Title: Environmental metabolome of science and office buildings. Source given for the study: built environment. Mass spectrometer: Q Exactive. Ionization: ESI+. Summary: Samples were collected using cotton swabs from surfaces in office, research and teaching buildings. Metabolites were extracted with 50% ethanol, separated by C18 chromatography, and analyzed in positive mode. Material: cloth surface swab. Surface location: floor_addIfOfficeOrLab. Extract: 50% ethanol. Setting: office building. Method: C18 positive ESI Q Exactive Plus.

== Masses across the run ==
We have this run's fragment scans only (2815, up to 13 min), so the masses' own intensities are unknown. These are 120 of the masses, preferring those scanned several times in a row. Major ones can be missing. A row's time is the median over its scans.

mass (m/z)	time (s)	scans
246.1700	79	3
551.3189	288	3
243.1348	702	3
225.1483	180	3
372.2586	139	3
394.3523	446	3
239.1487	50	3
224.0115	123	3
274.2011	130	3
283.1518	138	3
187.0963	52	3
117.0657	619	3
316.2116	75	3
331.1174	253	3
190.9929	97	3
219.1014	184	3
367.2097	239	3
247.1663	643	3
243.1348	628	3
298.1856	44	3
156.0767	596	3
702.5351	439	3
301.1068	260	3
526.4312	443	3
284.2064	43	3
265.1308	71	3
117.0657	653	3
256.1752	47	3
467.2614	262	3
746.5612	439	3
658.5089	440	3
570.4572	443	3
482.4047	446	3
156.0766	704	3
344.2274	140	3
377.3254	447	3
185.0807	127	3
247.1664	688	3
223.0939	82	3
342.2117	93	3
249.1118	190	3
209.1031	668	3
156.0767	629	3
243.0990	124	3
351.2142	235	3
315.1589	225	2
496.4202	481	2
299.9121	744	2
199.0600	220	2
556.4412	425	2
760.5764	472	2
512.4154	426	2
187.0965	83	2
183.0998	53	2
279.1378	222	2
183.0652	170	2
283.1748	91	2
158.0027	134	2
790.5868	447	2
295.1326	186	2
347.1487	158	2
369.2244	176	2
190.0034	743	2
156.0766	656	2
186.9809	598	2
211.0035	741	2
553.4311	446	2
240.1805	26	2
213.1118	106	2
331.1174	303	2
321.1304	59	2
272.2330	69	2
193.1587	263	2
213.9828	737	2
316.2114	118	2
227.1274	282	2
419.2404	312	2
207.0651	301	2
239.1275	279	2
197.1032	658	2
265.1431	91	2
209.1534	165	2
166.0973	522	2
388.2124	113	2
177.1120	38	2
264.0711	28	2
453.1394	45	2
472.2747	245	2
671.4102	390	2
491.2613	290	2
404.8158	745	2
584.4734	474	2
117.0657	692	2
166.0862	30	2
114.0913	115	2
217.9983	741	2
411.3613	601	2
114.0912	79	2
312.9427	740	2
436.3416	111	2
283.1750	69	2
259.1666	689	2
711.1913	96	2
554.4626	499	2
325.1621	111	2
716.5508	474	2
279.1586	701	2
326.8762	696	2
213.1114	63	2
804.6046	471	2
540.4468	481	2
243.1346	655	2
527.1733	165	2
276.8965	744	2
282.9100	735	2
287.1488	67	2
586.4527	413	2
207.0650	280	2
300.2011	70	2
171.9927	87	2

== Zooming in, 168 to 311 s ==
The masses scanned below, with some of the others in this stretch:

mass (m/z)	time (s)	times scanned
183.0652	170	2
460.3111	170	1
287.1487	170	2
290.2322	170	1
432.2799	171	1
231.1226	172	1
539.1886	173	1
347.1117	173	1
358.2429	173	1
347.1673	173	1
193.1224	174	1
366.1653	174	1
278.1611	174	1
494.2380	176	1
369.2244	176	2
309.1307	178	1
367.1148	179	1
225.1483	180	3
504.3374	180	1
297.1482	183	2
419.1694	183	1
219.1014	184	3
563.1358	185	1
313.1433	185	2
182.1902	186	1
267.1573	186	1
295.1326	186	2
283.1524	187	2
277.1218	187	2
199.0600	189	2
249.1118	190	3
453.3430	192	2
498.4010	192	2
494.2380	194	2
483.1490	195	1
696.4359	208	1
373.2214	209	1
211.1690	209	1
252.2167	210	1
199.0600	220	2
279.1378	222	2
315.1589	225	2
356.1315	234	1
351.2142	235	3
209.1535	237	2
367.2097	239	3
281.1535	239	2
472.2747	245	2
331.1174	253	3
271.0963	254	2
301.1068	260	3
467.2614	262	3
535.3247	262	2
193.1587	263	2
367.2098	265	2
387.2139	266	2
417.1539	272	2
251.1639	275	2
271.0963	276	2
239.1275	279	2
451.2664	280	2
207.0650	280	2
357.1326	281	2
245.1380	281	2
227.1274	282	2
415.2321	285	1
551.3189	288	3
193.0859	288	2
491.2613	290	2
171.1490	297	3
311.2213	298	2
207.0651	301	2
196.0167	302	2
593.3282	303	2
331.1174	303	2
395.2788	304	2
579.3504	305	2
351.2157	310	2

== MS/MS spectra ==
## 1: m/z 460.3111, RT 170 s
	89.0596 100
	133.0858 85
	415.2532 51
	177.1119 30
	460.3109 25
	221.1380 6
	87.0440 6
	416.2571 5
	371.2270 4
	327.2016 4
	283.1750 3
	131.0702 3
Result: [M+NH4]+ of C20H42O10; best candidate, uncertain: PEG-10EO, CCOCCOCCOCCOCCOCCOCCOCCOCCOCCO. (p = 0.55). Class: Organooxygen compounds.
Candidates for C20H42O10 [M+NH4]+, with the chance of each: PEG-10EO, CCOCCOCCOCCOCCOCCOCCOCCOCCOCCO, p=0.55; none of these, p=0.45
Peaks: m/z 87.0440 C4H7O2+; m/z 89.0596 C4H9O2+; m/z 133.0858 C6H13O3+; m/z 177.1119 C8H17O4+; m/z 221.1380 C10H21O5+; m/z 415.2532 C18H39O10+; m/z 460.3109 C20H46NO10+ (precursor)

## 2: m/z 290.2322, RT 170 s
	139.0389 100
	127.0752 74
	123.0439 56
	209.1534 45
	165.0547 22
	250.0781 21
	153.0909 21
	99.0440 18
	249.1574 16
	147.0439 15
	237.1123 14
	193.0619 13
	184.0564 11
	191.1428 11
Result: Best ion formula, uncertain: C15H32NO4+. This spectrum alone may not be enough to confirm it. (p = 0.74).
Peaks: m/z 99.0440 C5H7O2+; m/z 123.0439 C7H7O2+; m/z 127.0752 C7H11O2+; m/z 153.0909 C9H13O2+; m/z 191.1428 C13H19O+; m/z 209.1534 C13H21O2+

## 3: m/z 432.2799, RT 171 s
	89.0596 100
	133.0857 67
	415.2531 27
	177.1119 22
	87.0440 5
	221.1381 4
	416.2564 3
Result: [M+NH4]+ of C18H38O10, probably Nonaethylene glycol, OCCOCCOCCOCCOCCOCCOCCOCCOCCO. (p = 0.88). Class: Organooxygen compounds.
Candidates for C18H38O10 [M+NH4]+, with the chance of each: Nonaethylene glycol, OCCOCCOCCOCCOCCOCCOCCOCCOCCO, p=0.88; none of these, p=0.12
Peaks: m/z 87.0440 C4H7O2+; m/z 89.0596 C4H9O2+ (piece *CCOCCO); m/z 133.0857 C6H13O3+ (piece *CCOCCOCCO); m/z 177.1119 C8H17O4+ (piece *CCOCCOCCOCCO); m/z 221.1381 C10H21O5+ (piece *CCOCCOCCOCCOCCO); m/z 415.2531 C18H39O10+

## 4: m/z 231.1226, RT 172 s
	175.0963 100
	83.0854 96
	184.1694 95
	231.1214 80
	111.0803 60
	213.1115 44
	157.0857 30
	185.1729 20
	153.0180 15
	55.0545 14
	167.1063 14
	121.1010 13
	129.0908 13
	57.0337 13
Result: Likely formula C11H18O5 ([M+H]+, ion C11H19O5+). (p = 0.81).
Candidates for C11H18O5 [M+H]+, with the chance of each: 8-(oxiran-2-ylmethoxy)-8-oxooctanoic acid, O=C(O)CCCCCCC(=O)OCC1CO1, p=0.23; none of these, p=0.77
Peaks: m/z 55.0545 C4H7+; m/z 57.0337 C3H5O+; m/z 83.0854 C6H11+; m/z 111.0803 C7H11O+; m/z 121.1010 C9H13+; m/z 129.0908 C7H13O2+; m/z 157.0857 C8H13O3+; m/z 167.1063 C10H15O2+; m/z 175.0963 C8H15O4+; m/z 213.1115 C11H17O4+; m/z 231.1214 C11H19O5+ (precursor)

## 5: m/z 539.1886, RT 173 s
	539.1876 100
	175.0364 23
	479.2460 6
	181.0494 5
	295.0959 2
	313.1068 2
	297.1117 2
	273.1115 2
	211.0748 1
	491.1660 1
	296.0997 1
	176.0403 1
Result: Best ion formula, uncertain: C27H32NaO10+. This scan alone may not settle the call. (p = 0.74).
Candidates for C27H32O10 [M+Na]+, with the chance of each: COc1cc(C(O)C(CO)Oc2ccc(C(O)C(CO)c3ccc(O)c(OC)c3)cc2OC)ccc1O, p=0.15; none of these, p=0.85
Peaks: m/z 175.0364 C8H8NaO3+; m/z 181.0494 C9H9O4+; m/z 273.1115 C16H17O4+; m/z 295.0959 C18H15O4+; m/z 297.1117 C18H17O4+; m/z 313.1068 C18H17O5+; m/z 539.1876 C27H32NaO10+ (precursor)

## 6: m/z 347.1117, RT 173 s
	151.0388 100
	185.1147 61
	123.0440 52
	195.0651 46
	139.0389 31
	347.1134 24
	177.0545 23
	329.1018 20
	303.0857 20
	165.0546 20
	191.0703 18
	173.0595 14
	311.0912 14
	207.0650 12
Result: Likely formula C18H18O7 ([M+H]+, ion C18H19O7+). (p = 0.74).
Peaks: m/z 123.0440 C7H7O2+; m/z 139.0389 C7H7O3+; m/z 151.0388 C8H7O3+; m/z 165.0546 C9H9O3+; m/z 173.0595 C11H9O2+; m/z 177.0545 C10H9O3+; m/z 191.0703 C11H11O3+; m/z 195.0651 C10H11O4+; m/z 207.0650 C11H11O4+; m/z 303.0857 C16H15O6+; m/z 311.0912 C18H15O5+; m/z 329.1018 C18H17O6+; m/z 347.1134 C18H19O7+ (precursor)

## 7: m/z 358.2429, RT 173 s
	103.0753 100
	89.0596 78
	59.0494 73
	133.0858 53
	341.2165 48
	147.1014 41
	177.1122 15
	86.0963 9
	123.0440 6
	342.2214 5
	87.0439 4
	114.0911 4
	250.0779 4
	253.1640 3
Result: [M+NH4]+ of C15H32O8, probably COCCOCCOCCOCCOCCOCCOCCO. (p = 0.74). Class: Organooxygen compounds.
Candidates for C15H32O8 [M+NH4]+, with the chance of each: COCCOCCOCCOCCOCCOCCOCCO, p=0.74; none of these, p=0.26
Peaks: m/z 59.0494 C3H7O+; m/z 87.0439 C4H7O2+; m/z 89.0596 C4H9O2+; m/z 103.0753 C5H11O2+ (piece *CCOCCOC); m/z 123.0440 C7H7O2+; m/z 133.0858 C6H13O3+; m/z 147.1014 C7H15O3+ (piece *CCOCCOCCOC); m/z 177.1122 C8H17O4+; m/z 341.2165 C15H33O8+

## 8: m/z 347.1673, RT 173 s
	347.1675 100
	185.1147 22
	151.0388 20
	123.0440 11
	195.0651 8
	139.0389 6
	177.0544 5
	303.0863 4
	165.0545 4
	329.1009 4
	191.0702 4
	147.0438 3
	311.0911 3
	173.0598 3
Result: Likely calcium adduct ion: CaC14H31N2O3S+. (p = 0.56)

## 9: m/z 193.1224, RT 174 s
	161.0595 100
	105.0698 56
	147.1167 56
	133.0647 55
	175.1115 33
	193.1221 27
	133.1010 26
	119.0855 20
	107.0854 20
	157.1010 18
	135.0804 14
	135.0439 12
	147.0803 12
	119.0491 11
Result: Ion formula C12H17O2+; adduct and structure open. (p = 0.99).
Candidates for C12H16O2 [M+H]+, with the chance of each: Senkyunolide A, CCCCC1OC(=O)C2=C1CCC=C2, p=0.11; none of these, p=0.89
Peaks: m/z 105.0698 C8H9+; m/z 107.0854 C8H11+; m/z 119.0491 C8H7O+; m/z 119.0855 C9H11+; m/z 133.0647 C9H9O+; m/z 133.1010 C10H13+; m/z 135.0439 C8H7O2+; m/z 135.0804 C9H11O+; m/z 147.0803 C10H11O+; m/z 147.1167 C11H15+; m/z 157.1010 C12H13+; m/z 175.1115 C12H15O+; m/z 193.1221 C12H17O2+ (precursor)

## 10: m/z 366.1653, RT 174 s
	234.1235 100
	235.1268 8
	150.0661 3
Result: Mass differences fit C5H8O4 to 234.1235. Tentative formulas, best first: C17H24N3O6+ 0.62. The first would be C17H23N3O6 as [M+H]+. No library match.

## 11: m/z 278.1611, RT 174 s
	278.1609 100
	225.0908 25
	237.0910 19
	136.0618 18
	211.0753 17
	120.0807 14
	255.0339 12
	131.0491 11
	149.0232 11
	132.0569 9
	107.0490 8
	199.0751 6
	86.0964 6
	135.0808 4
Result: Low-mass fragments fit 136.0618 C5H6N5+, 120.0807 C8H10N+, 86.0964 C5H12N+. No formula scored well. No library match.

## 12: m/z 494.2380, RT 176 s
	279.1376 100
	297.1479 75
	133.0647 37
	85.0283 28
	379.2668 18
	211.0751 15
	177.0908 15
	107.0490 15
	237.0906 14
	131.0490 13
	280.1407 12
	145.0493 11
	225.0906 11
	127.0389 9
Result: Likely formula C25H32O9 ([M+NH4]+, ion C25H36NO9+). (p = 0.97). Class: Lignan glycosides.
Candidates for C25H32O9 [M+NH4]+, with the chance of each: OCC1OC(Oc2ccc3cc2Oc2ccc(cc2)CCC(O)CC(O)CC3)C(O)C(O)C1O (in silico), p=0.10; none of these, p=0.90
Peaks: m/z 85.0283 C4H5O2+; m/z 107.0490 C7H7O+; m/z 127.0389 C6H7O3+; m/z 131.0490 C9H7O+; m/z 133.0647 C9H9O+; m/z 145.0493 C6H9O4+; m/z 177.0908 C11H13O2+; m/z 211.0751 C14H11O2+; m/z 225.0906 C15H13O2+; m/z 237.0906 C16H13O2+; m/z 297.1479 C19H21O3+

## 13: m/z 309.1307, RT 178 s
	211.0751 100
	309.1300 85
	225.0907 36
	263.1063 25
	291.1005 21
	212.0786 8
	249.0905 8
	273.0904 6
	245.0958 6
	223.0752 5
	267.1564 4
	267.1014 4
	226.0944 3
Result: Best ion formula, uncertain: C14H22NaO6+. This scan alone may not settle the call.

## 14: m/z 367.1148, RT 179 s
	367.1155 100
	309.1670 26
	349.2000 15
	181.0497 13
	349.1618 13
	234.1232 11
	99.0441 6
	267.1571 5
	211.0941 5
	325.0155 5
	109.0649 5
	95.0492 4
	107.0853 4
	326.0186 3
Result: Ion formula C19H20NaO6+; adduct and structure open. This ion alone may not settle the call.

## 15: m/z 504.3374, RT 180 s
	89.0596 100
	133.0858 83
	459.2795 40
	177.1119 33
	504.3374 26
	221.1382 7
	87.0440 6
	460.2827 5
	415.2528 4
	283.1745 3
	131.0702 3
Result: [M+NH4]+ of C22H46O11; best candidate, uncertain: CCOCCOCCOCCOCCOCCOCCOCCOCCOCCOCCO. (p = 0.64). Class: Organooxygen compounds.
Candidates for C22H46O11 [M+NH4]+, with the chance of each: CCOCCOCCOCCOCCOCCOCCOCCOCCOCCOCCO, p=0.64; OCCOCCOCCOCCOCCCCOCCOCCOCCOCCOCCO, p=0.03; none of these, p=0.33
Peaks: m/z 87.0440 C4H7O2+; m/z 89.0596 C4H9O2+; m/z 133.0858 C6H13O3+; m/z 177.1119 C8H17O4+; m/z 221.1382 C10H21O5+; m/z 459.2795 C20H43O11+; m/z 504.3374 C22H50NO11+ (precursor)

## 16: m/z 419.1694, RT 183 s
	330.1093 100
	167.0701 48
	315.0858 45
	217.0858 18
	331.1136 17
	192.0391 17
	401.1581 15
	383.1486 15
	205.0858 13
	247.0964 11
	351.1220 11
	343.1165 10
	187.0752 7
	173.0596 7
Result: [M+H]+ of C22H26O8; probably syringaresinol, COc1cc(C2OCC3C(c4cc(OC)c(O)c(OC)c4)OCC23)cc(OC)c1O or a near isomer. (p = 0.79).
Candidates for C22H26O8 [M+H]+, with the chance of each: syringaresinol, COc1cc(C2OCC3C(c4cc(OC)c(O)c(OC)c4)OCC23)cc(OC)c1O, p=0.43; none of these, p=0.57
Peaks: m/z 167.0701 C9H11O3+; m/z 173.0596 C11H9O2+; m/z 187.0752 C12H11O2+; m/z 205.0858 C12H13O3+; m/z 217.0858 C13H13O3+; m/z 247.0964 C14H15O4+; m/z 315.0858 C17H15O6+; m/z 330.1093 C18H18O6+•; m/z 343.1165 C19H19O6+; m/z 351.1220 C21H19O5+; m/z 383.1486 C22H23O6+; m/z 401.1581 C22H25O7+

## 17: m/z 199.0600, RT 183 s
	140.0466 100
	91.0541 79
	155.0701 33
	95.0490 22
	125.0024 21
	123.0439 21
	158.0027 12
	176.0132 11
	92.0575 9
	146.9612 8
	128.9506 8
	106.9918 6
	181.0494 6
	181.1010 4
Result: Likely formula C9H10O5 ([M+H]+, ion C9H11O5+). This scan alone may not settle the call. (p = 0.92).
Candidates for C9H10O5 [M+H]+, with the chance of each: Syringic acid, COc1cc(C(=O)O)cc(OC)c1O, p=0.09; 3-Hydroxy-4,5-dimethoxybenzoic acid, COc1cc(C(=O)O)cc(O)c1OC, p=0.08; none of these, p=0.83
Peaks: m/z 91.0541 C7H7+; m/z 95.0490 C6H7O+; m/z 123.0439 C7H7O2+; m/z 140.0466 C7H8O3+•; m/z 155.0701 C8H11O3+; m/z 181.0494 C9H9O4+

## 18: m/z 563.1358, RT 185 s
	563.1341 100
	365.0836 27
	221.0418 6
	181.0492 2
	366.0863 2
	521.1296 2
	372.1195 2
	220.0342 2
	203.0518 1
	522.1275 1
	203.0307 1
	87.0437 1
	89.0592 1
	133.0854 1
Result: [M+Na]+ of C24H28O14; a weak lead is COc1cc(C(=O)OCC2OC(Oc3c(OC)cc(C(=O)O)cc3OC)C(O)C(O)C2O)cc(OC)c1O or something close to it. (p = 0.52). Class: Tannins.
Candidates for C24H28O14 [M+Na]+, with the chance of each: COc1cc(C(=O)OCC2OC(Oc3c(OC)cc(C(=O)O)cc3OC)C(O)C(O)C2O)cc(OC)c1O, p=0.40; COc1cc(C(=O)OCC2OC(OC(=O)c3cc(OC)c(O)c(OC)c3)C(O)C(O)C2O)cc(OC)c1O, p=0.16; none of these, p=0.44
Peaks: m/z 87.0437 C4H7O2+; m/z 89.0592 C4H9O2+; m/z 181.0492 C9H9O4+; m/z 203.0307 C9H8NaO4+; m/z 203.0518 C6H12NaO6+; m/z 221.0418 C9H10NaO5+; m/z 365.0836 C15H18NaO9+; m/z 521.1296 C24H25O13+; m/z 563.1341 C24H28NaO14+ (precursor)

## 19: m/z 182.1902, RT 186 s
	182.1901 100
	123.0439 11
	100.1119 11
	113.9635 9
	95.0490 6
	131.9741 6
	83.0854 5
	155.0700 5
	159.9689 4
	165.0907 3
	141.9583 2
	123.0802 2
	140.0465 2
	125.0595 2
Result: Best ion formula, uncertain: C12H24N+.

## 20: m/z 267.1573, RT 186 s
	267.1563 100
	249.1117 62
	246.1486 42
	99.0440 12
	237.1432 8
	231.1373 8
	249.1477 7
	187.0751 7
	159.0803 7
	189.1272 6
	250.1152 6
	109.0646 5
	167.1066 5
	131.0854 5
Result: Mass differences fit H2O to 249.1477, 2 H2O to 231.1373. Low-mass fragments fit 167.1066 C10H15O2+, 131.0854 C10H11+, 109.0646 C7H9O+, 99.0440 C5H7O2+. No formula scored well. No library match.

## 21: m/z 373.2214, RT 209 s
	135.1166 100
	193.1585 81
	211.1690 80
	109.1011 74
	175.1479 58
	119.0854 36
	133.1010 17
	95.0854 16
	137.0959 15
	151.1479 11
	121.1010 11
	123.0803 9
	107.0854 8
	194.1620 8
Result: Likely formula C19H32O7 ([M+H]+, ion C19H33O7+). (p = 0.98). Class: Fatty Acyls.
Candidates for C19H32O7 [M+H]+, with the chance of each: CC1=CC(=O)CC(C)(C)C1CCC(C)OC1OC(CO)C(O)C(O)C1O, p=0.12; none of these, p=0.88
Peaks: m/z 95.0854 C7H11+; m/z 107.0854 C8H11+; m/z 109.1011 C8H13+; m/z 119.0854 C9H11+; m/z 121.1010 C9H13+; m/z 123.0803 C8H11O+; m/z 133.1010 C10H13+; m/z 135.1166 C10H15+; m/z 137.0959 C9H13O+; m/z 151.1479 C11H19+; m/z 175.1479 C13H19+; m/z 193.1585 C13H21O+; m/z 211.1690 C13H23O2+

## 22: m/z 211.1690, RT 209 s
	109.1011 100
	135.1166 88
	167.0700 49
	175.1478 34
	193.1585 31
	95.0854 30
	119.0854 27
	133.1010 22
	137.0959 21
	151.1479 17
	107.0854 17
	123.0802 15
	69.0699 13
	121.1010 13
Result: Likely formula C13H22O2 ([M+H]+, ion C13H23O2+). (p = 0.83).
Peaks: m/z 69.0699 C5H9+; m/z 95.0854 C7H11+; m/z 107.0854 C8H11+; m/z 109.1011 C8H13+; m/z 121.1010 C9H13+; m/z 123.0802 C8H11O+; m/z 133.1010 C10H13+; m/z 135.1166 C10H15+; m/z 137.0959 C9H13O+; m/z 151.1479 C11H19+; m/z 175.1478 C13H19+; m/z 193.1585 C13H21O+

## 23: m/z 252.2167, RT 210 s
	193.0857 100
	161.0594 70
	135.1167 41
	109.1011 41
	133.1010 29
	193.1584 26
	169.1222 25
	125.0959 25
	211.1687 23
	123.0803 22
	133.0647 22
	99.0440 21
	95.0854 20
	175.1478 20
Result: Best ion formula, uncertain: C12H30NO4+. This spectrum alone may not be enough to confirm it.

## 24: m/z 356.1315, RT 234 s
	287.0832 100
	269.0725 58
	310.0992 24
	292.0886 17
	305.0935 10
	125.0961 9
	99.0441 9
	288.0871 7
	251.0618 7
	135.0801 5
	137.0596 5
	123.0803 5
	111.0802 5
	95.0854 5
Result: Low-mass fragments fit 135.0801 C9H11O+, 125.0961 C8H13O+, 123.0803 C8H11O+, 111.0802 C7H11O+, 99.0441 C5H7O2+, 95.0854 C7H11+. No formula scored well. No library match.

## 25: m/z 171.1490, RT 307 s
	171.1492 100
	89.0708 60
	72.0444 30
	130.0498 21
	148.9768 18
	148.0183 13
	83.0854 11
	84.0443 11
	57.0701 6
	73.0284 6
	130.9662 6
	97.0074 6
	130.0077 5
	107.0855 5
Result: Likely formula C9H18N2O ([M+H]+, ion C9H19N2O+). (p = 0.89).
Candidates for C9H18N2O [M+H]+, with the chance of each: 3-Cyclohexyl-1,1-dimethylurea, CN(C)C(=O)NC1CCCCC1, p=0.14; none of these, p=0.86
Peaks: m/z 57.0701 C4H9+; m/z 72.0444 C3H6NO+; m/z 83.0854 C6H11+; m/z 84.0443 C4H6NO+; m/z 89.0708 C3H9N2O+; m/z 107.0855 C8H11+; m/z 171.1492 C9H19N2O+ (precursor)

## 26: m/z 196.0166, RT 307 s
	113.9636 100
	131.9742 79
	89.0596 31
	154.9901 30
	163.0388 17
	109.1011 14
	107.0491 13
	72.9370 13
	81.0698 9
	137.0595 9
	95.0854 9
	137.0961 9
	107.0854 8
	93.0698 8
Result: Likely iron adduct ion: FeC6H10N3O+. (p = 0.60)

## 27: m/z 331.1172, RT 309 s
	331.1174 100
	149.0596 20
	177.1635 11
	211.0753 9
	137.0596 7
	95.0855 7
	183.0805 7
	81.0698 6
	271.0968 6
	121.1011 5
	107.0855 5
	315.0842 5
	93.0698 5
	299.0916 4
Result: Likely formula C18H18O6 ([M+H]+, ion C18H19O6+). This scan alone may not settle the call. (p = 0.86).
Peaks: m/z 81.0698 C6H9+; m/z 93.0698 C7H9+; m/z 95.0855 C7H11+; m/z 107.0855 C8H11+; m/z 121.1011 C9H13+; m/z 137.0596 C8H9O2+; m/z 149.0596 C9H9O2+; m/z 183.0805 C13H11O+; m/z 211.0753 C14H11O2+; m/z 271.0968 C16H15O4+; m/z 299.0916 C17H15O5+; m/z 331.1174 C18H19O6+ (precursor)

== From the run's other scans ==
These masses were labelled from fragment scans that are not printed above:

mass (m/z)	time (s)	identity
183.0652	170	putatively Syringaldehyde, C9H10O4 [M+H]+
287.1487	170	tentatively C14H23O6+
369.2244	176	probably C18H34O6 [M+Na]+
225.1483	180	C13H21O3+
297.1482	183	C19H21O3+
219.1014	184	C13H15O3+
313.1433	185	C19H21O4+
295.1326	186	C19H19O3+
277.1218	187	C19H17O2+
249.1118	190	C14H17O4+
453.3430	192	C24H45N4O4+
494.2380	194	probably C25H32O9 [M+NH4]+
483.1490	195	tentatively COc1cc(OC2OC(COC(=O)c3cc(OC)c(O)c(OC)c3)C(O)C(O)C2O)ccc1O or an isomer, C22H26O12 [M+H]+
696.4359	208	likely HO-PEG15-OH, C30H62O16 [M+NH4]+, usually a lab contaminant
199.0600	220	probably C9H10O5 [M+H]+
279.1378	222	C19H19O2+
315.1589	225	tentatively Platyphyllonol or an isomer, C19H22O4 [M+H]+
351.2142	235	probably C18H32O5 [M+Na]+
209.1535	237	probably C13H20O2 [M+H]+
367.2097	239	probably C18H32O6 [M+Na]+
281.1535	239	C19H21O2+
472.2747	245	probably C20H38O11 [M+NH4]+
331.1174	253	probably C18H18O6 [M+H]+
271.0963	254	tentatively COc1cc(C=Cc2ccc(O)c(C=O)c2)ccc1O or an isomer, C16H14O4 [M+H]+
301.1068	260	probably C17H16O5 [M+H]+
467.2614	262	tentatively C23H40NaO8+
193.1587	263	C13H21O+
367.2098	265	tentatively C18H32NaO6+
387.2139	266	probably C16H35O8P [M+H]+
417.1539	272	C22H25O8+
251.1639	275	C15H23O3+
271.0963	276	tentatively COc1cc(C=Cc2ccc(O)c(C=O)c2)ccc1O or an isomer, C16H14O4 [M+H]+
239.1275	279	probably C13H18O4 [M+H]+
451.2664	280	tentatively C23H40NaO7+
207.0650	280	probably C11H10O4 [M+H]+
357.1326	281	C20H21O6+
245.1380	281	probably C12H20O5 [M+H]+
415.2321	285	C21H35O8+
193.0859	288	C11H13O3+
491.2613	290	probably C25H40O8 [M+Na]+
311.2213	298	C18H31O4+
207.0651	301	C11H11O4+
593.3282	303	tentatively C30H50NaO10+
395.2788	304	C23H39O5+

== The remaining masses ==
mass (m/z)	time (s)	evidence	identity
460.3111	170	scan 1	tentatively PEG-10EO, C20H42O10 [M+NH4]+, usually a lab contaminant
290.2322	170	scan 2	tentatively C15H32NO4+
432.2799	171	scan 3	likely Nonaethylene glycol, C18H38O10 [M+NH4]+, usually a lab contaminant
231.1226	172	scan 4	probably C11H18O5 [M+H]+
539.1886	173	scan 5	tentatively C27H32NaO10+
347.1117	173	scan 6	probably C18H18O7 [M+H]+
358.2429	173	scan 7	likely COCCOCCOCCOCCOCCOCCOCCO, C15H32O8 [M+NH4]+, usually a lab contaminant
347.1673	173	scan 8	probably a calcium adduct ion
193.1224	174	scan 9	C12H17O2+
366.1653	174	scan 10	no label
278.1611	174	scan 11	no label
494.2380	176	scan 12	probably C25H32O9 [M+NH4]+
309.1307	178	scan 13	tentatively C14H22NaO6+
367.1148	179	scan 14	probably C19H20NaO6+
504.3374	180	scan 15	tentatively CCOCCOCCOCCOCCOCCOCCOCCOCCOCCOCCO, C22H46O11 [M+NH4]+, usually a lab contaminant
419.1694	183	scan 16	likely syringaresinol or an isomer, C22H26O8 [M+H]+
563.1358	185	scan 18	tentatively COc1cc(C(=O)OCC2OC(Oc3c(OC)cc(C(=O)O)cc3OC)C(O)C(O)C2O)cc(OC)c1O or an isomer, C24H28O14 [M+Na]+
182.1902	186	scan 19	tentatively C12H24N+
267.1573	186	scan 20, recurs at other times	no label (perhaps background, or a peak's tail)
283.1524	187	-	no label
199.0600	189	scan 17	probably C9H10O5 [M+H]+
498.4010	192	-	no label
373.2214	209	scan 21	probably C19H32O7 [M+H]+
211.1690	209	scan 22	probably C13H22O2 [M+H]+
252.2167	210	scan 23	tentatively C12H30NO4+
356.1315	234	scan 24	no label
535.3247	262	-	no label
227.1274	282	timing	probably [M+H-H2O]+ of the molecule that gives 245.1380 (C12H20O5)
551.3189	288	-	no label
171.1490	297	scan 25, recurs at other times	probably C9H18N2O [M+H]+ (perhaps background, or a peak's tail)
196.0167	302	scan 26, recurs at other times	probably an iron adduct ion (perhaps background, or a peak's tail)
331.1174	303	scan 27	probably C18H18O6 [M+H]+
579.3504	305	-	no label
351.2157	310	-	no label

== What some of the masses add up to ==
- At 281 s, 2 masses probably come from one molecule, C12H20O5: 245.1380 [M+H]+ and 227.1274 [M+H-H2O]+.